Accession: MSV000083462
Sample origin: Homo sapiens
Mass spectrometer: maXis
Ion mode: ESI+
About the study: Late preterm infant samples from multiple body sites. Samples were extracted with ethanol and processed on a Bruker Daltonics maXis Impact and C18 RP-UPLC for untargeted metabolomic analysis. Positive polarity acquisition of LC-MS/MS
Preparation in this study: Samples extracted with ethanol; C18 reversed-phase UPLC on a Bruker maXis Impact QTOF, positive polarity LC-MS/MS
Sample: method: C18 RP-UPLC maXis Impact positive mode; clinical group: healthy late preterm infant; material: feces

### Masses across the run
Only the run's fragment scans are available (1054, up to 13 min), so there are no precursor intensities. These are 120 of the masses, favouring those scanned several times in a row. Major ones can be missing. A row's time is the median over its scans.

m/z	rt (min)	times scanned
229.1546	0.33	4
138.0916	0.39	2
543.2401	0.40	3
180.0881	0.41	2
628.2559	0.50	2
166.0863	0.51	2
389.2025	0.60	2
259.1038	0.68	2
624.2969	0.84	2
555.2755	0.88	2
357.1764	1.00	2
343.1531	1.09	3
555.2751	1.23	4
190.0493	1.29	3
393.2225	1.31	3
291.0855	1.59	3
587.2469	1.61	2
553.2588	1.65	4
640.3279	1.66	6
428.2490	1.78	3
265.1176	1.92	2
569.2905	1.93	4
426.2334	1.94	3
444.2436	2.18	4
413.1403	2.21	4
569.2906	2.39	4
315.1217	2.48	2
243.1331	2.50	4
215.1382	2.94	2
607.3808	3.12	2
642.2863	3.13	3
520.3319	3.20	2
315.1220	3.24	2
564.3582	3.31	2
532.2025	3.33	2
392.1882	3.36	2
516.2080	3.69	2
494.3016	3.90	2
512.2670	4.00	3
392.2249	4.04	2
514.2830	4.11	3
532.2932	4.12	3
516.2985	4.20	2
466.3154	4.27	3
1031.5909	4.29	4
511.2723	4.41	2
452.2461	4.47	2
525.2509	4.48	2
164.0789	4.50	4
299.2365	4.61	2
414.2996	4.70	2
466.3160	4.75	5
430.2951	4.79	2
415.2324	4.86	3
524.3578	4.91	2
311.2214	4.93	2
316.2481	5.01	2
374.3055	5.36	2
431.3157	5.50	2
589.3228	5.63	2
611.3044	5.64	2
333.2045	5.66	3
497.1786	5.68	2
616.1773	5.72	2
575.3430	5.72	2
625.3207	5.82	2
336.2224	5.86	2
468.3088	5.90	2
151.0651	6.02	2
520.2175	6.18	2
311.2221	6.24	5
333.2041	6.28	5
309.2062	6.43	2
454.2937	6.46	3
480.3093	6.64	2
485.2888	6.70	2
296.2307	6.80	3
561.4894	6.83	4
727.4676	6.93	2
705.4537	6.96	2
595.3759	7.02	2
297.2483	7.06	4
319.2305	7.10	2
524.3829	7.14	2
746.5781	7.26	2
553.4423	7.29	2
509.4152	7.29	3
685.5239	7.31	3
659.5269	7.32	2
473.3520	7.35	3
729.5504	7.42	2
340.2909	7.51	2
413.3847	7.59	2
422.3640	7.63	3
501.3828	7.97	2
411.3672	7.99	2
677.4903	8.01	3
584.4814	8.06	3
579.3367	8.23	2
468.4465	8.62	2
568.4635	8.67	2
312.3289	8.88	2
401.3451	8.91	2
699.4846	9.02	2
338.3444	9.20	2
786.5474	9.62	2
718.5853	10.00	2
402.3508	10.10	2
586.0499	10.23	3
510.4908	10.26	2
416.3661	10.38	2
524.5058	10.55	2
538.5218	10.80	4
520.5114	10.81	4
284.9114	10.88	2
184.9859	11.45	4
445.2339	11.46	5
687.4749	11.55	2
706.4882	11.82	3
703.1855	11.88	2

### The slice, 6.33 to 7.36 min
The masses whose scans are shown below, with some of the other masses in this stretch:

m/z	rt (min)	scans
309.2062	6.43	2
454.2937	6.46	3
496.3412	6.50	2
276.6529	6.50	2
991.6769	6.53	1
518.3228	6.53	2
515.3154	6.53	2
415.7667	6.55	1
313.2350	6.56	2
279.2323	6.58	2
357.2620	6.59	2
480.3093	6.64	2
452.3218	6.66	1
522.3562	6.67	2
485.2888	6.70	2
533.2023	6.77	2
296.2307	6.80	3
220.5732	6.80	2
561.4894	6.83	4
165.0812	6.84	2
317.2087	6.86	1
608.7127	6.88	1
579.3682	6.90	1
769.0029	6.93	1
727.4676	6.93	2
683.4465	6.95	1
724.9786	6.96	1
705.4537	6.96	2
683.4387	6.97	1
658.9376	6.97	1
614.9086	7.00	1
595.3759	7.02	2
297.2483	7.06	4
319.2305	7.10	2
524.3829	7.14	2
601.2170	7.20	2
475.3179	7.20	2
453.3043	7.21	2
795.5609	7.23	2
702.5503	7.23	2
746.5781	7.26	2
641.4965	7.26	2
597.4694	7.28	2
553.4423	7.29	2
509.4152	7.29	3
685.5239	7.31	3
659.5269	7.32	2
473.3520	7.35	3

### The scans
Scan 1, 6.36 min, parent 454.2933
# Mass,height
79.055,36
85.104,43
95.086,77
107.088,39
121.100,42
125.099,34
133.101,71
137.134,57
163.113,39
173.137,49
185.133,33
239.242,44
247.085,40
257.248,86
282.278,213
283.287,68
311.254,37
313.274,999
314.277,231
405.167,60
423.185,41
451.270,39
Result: Fragments are those of a lysophosphatidylethanolamine. Mass fits LPE 16:0, C21H44NO7P, as [M+H]+.
Assigned peaks: 95.086 C7H11+; 121.100 C9H13+; 133.101 C10H13+; 257.248 C16H33O2+ loss of C5H12NO5P; 282.278 C18H36NO+ loss of C3H9O6P; 313.274 C19H37O3+ loss of C2H8NO4P

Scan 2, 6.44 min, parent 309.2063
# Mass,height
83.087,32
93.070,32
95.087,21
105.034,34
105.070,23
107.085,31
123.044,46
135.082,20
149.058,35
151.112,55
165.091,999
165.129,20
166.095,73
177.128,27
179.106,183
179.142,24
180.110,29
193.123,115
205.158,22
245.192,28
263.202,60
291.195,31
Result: Ion C18H29O4+, likely [M+H]+ of C18H28O4; structure open. Confidence 0.96.
Assigned peaks: 123.044 C7H7O2+ loss of C11H22O2; 151.112 C10H15O+ loss of C8H14O3; 165.091 C10H13O2+ loss of C8H16O2; 179.106 C11H15O2+ loss of C7H14O2; 193.123 C12H17O2+ loss of C6H12O2; 263.202 C17H27O2+ loss of CH2O2

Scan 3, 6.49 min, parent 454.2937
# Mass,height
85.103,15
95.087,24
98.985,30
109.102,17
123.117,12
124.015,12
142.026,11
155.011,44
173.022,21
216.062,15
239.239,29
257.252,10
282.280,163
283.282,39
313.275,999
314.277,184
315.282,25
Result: lysophosphatidylethanolamine; LPE 16:0; C21H44NO7P; [M+H]+.
Assigned peaks: 155.011 C3H8O5P+; 282.280 C18H36NO+ loss of C3H9O6P; 313.275 C19H37O3+ loss of C2H8NO4P

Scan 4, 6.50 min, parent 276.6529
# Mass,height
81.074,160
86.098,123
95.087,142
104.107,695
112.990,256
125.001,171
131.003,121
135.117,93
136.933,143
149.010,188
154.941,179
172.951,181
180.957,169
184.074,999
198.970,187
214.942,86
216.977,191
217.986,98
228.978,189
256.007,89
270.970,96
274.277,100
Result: Formula: undetermined. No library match.

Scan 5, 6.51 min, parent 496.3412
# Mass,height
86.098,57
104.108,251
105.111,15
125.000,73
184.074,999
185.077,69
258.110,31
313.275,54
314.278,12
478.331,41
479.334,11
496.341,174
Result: Level 3: LPC 16:0 | C24H50NO7P | [M+H]+.
Assigned peaks: 86.098 C5H12N+; 104.108 C5H14NO+; 125.000 C2H6O4P+; 184.074 C5H15NO4P+; 313.275 C19H37O3+ loss of C5H14NO4P; 478.331 C24H49NO6P+ loss of H2O; 496.341 precursor

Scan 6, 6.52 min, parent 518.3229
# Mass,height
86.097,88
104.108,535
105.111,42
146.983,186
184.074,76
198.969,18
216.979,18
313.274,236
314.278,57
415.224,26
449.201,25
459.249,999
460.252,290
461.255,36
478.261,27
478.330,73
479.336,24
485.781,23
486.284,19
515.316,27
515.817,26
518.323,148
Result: Comes out with scan 5, and together they fit one molecule, C24H50NO7P, as [M+H]+ there and [M+Na]+ here. Level 3: C24H50NO7P | [M+Na]+ | LPC 16:0 or isomer. Compound class: lysophosphatidylcholine.
Assigned peaks: 86.097 C5H12N+; 104.108 C5H14NO+; 146.983 C2H5NaO4P+; 313.274 C19H37O3+; 415.224 C19H37NaO6P+ loss of C5H13NO; 459.249 C21H41NaO7P+ loss of C3H9N

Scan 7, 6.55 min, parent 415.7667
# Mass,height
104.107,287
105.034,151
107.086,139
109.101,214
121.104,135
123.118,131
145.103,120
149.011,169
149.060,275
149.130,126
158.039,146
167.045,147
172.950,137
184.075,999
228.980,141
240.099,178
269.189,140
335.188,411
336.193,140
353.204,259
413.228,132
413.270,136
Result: Fragments with one fitting formula: 123.118 C9H15+, 107.086 C8H11+, 104.107 C5H14NO+. Often a marker: 104.107 (choline); isomers are possible. Formula: undetermined. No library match.

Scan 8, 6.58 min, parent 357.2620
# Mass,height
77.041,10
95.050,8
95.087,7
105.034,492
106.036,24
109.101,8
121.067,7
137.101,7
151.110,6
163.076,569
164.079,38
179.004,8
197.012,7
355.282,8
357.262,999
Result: Ranked ion formulas (unconfirmed): C20H37O5+, score 0.52. If right, neutral C20H36O5, [M+H]+. Under C20H37O5+: assigned product ions: 163.076 C10H11O2+, 105.034 C7H5O+. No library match.

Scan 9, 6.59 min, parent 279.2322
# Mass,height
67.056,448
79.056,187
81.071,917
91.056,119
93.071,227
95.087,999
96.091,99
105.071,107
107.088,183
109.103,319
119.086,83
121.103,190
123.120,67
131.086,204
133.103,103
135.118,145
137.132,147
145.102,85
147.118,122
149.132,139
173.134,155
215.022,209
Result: The ion is C18H31O2+. Confidence 1.00. Likely class: Fatty Acyls.
Assigned peaks: 81.071 C6H9+ loss of C12H22O2; 91.056 C7H7+ loss of C11H24O2; 93.071 C7H9+ loss of C11H22O2; 95.087 C7H11+ loss of C11H20O2; 105.071 C8H9+ loss of C10H22O2; 109.103 C8H13+ loss of C10H18O2; 119.086 C9H11+ loss of C9H20O2; 131.086 C10H11+; 135.118 C10H15+ loss of C8H16O2; 137.132 C10H17+ loss of C8H14O2; 145.102 C11H13+; 147.118 C11H15+ loss of C7H16O2; 149.132 C11H17+ loss of C7H14O2

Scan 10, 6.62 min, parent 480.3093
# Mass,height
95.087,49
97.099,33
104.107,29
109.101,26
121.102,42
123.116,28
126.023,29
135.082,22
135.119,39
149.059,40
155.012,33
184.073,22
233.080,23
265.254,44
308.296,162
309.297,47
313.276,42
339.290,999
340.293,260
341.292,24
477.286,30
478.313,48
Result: LPE 18:1, C23H46NO7P, [M+H]+; lysophosphatidylethanolamine by its class-specific fragments. The chain is known only by its carbons and double bonds.
Assigned peaks: 121.102 C9H13+; 149.059 C9H9O2+; 265.254 C18H33O+; 308.296 C20H38NO+ loss of C3H9O6P; 313.276 C19H37O3+ loss of C4H10NO4P; 339.290 C21H39O3+ loss of C2H8NO4P

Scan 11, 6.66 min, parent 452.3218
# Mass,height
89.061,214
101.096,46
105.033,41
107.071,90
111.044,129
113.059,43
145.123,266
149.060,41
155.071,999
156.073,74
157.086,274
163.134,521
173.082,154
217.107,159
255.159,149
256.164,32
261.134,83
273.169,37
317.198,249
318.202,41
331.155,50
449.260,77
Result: Tentatively Bis[2-(2-butoxyethoxy)ethyl] hexandioate, CCCCOCCOCCOC(=O)CCCCC(=O)OCCOCCOCCCC (C22H42O8, [M+NH4]+). Confidence 0.67.
Chance of each structure for C22H42O8 [M+NH4]+: Bis[2-(2-butoxyethoxy)ethyl] hexandioate, CCCCOCCOCCOC(=O)CCCCC(=O)OCCOCCOCCCC: 67%; bis[2-[2-(2-methylpropoxy)ethoxy]ethyl] hexanedioate, CC(C)COCCOCCOC(=O)CCCCC(=O)OCCOCCOCC(C)C: 5%; something else: 28%
Assigned peaks: 89.061 C4H9O2+; 101.096 C6H13O+; 105.033 C7H5O+; 107.071 C4H11O3+; 111.044 C6H7O2+; 113.059 C6H9O2+; 145.123 C8H17O2+; 149.060 C9H9O2+; 155.071 C8H11O3+; 157.086 C8H13O3+; 163.134 C8H19O3+; 173.082 C8H13O4+; 217.107 C10H17O5+

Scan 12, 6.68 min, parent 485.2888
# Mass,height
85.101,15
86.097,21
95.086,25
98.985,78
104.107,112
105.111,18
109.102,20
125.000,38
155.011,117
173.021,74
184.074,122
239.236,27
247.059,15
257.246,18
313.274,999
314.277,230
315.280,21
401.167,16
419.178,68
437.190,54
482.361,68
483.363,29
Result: Likely the lipid LPG 16:0 (C22H45O9P, [M+H]+). Confidence 0.78.
Assigned peaks: 98.985 H4O4P+; 155.011 C3H8O5P+; 173.021 C3H10O6P+; 313.274 C19H37O3+ loss of C3H9O6P

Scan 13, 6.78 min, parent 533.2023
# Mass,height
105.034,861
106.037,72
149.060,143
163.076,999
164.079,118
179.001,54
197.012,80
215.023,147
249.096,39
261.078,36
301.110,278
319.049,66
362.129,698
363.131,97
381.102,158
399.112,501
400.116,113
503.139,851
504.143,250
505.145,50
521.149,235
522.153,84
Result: Best ion formula, uncertain: C26H26FN8O4+. This spectrum alone may not be enough to confirm it. Confidence 0.65.
Chance of each structure for C26H25FN8O4 [M+H]+: C#CCN(Cc1cc2c(=O)[nH]c(C)nc2cc1C)c1ccc(C(=O)NC(CCc2nn[nH]n2)C(=O)O)c(F)c1: 50%; something else: 50%

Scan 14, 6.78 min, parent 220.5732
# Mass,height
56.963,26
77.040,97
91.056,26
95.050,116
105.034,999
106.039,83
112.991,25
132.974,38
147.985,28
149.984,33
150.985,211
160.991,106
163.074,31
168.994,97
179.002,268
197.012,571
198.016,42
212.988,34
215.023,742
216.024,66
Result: Formula: undetermined. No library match.

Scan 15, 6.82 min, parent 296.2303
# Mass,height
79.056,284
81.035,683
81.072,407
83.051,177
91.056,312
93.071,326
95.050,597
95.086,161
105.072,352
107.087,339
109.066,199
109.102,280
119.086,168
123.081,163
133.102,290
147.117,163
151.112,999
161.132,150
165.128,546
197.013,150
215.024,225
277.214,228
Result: Tentatively the lipid FA 18:3;O (C18H30O3, [M+H]+). The selected precursor is its M+1 isotope peak. Confidence 0.64.

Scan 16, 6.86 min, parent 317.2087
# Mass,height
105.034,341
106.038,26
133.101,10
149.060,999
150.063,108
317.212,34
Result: Tentatively the lipid FA 18:3;O (C18H30O3, [M+Na]+). This ion alone may not settle the call. Confidence 0.62.
Assigned peaks: 105.034 C7H5O+; 149.060 C9H9O2+; 317.212 precursor

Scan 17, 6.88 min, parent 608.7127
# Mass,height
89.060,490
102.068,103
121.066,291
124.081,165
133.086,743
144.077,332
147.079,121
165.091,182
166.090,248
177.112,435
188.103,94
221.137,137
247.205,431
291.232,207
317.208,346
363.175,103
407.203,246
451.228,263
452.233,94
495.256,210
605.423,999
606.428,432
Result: Fragments with one fitting formula: 121.066 C8H9O+, 89.060 C4H9O2+. Often a marker: 89.060 (polyethylene glycol unit); isomers are possible. Formula: undetermined. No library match.

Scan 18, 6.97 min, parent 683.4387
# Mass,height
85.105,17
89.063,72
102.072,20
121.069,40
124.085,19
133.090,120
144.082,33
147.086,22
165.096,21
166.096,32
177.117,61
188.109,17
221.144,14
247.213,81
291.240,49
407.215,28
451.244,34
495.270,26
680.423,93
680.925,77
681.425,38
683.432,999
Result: Best ion formula, uncertain: C35H64NaO11+. A better scan would help confirm this.

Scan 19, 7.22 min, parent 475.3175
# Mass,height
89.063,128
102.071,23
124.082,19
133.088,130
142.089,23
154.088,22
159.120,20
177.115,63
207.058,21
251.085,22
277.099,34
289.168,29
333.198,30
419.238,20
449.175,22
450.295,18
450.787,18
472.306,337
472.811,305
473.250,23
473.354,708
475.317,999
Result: Best ion formula, uncertain: C27H43N2O5+. This spectrum alone may not be enough to confirm it. Much of the strong signal is not assigned to this ion.

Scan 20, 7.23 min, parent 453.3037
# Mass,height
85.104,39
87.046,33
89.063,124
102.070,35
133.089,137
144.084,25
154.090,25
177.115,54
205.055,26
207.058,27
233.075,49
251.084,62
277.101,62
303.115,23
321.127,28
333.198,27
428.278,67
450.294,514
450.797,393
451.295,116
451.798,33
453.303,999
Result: Best ion formula, uncertain: C22H45O9+. This spectrum alone may not be enough to confirm it. Much of the strong signal is not assigned to this ion.

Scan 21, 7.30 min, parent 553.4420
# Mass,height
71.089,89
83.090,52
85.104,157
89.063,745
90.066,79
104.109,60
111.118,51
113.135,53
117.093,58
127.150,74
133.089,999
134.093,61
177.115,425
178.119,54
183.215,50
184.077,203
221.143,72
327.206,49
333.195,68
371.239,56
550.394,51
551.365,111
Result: Best ion formula, uncertain: C28H61N2O8+. This ion alone may not settle the call. Confidence 0.61.
Assigned peaks: 111.118 C8H15+; 184.077 C12H10NO+; 371.239 C15H35N2O8+ loss of C13H26

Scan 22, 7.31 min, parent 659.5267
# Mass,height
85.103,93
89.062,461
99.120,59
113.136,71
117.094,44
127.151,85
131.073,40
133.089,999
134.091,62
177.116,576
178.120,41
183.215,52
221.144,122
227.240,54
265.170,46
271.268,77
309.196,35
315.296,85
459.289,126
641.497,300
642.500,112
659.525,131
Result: Best ion formula, uncertain: C39H72NaO6+. This spectrum alone may not be enough to confirm it. Much of the strong signal is not assigned to this ion.

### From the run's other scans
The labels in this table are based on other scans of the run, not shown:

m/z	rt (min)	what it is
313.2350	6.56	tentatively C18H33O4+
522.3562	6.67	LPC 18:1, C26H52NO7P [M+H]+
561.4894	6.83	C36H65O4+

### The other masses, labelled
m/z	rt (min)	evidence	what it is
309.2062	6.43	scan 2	probably C18H28O4 [M+H]+
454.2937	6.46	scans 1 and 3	LPE 16:0, C21H44NO7P [M+H]+
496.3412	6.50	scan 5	LPC 16:0, C24H50NO7P [M+H]+
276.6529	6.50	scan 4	not assigned
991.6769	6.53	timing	probably [2M+H]+ of the molecule that gives 496.3412 (LPC 16:0)
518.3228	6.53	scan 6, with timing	probably [M+Na]+ of the molecule that gives 496.3412 (LPC 16:0)
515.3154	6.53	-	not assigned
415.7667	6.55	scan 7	not assigned
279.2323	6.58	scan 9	C18H31O2+
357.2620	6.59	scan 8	not assigned
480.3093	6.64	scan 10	LPE 18:1, C23H46NO7P [M+H]+
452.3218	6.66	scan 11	tentatively Bis[2-(2-butoxyethoxy)ethyl] hexandioate, C22H42O8 [M+NH4]+, usually a lab contaminant
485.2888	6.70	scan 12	likely LPG 16:0, C22H45O9P [M+H]+
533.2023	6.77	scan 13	tentatively C26H26FN8O4+
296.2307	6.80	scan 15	perhaps an isotope peak of C18H31O3+
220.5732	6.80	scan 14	not assigned
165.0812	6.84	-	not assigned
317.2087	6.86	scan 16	tentatively FA 18:3;O, C18H30O3 [M+Na]+
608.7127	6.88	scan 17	not assigned
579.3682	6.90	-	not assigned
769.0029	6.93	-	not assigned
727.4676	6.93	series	probably an ethoxylated polymer, in a series with steps of C2H4O
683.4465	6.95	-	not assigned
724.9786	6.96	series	probably an ethoxylated polymer, in a series with steps of C2H4O
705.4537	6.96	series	probably an ethoxylated polymer, in a series with steps of C2H4O
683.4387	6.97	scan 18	tentatively C35H64NaO11+, in a PEG-type series, so probably a contaminant
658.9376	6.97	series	probably an ethoxylated polymer, in a series with steps of C2H4O
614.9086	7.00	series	probably an ethoxylated polymer, in a series with steps of C2H4O
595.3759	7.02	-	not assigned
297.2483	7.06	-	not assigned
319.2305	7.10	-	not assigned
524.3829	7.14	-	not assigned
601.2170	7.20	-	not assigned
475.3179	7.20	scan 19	tentatively C27H43N2O5+ (the spectrum may be mixed)
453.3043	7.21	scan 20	tentatively C22H45O9+ (the spectrum may be mixed)
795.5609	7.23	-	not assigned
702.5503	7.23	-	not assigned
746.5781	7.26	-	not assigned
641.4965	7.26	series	probably an ethoxylated polymer, in a series with steps of C2H4O
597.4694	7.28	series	probably an ethoxylated polymer, in a series with steps of C2H4O
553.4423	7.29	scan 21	tentatively C28H61N2O8+
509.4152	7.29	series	probably an ethoxylated polymer, in a series with steps of C2H4O
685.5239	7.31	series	probably an ethoxylated polymer, in a series with steps of C2H4O
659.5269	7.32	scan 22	tentatively C39H72NaO6+ (the spectrum may be mixed)
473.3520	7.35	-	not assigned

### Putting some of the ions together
- At 6.50 min, 3 masses probably come from one molecule, LPC 16:0 (C24H50NO7P): 496.3412 [M+H]+, 518.3228 [M+Na]+ and 991.6769 [2M+H]+.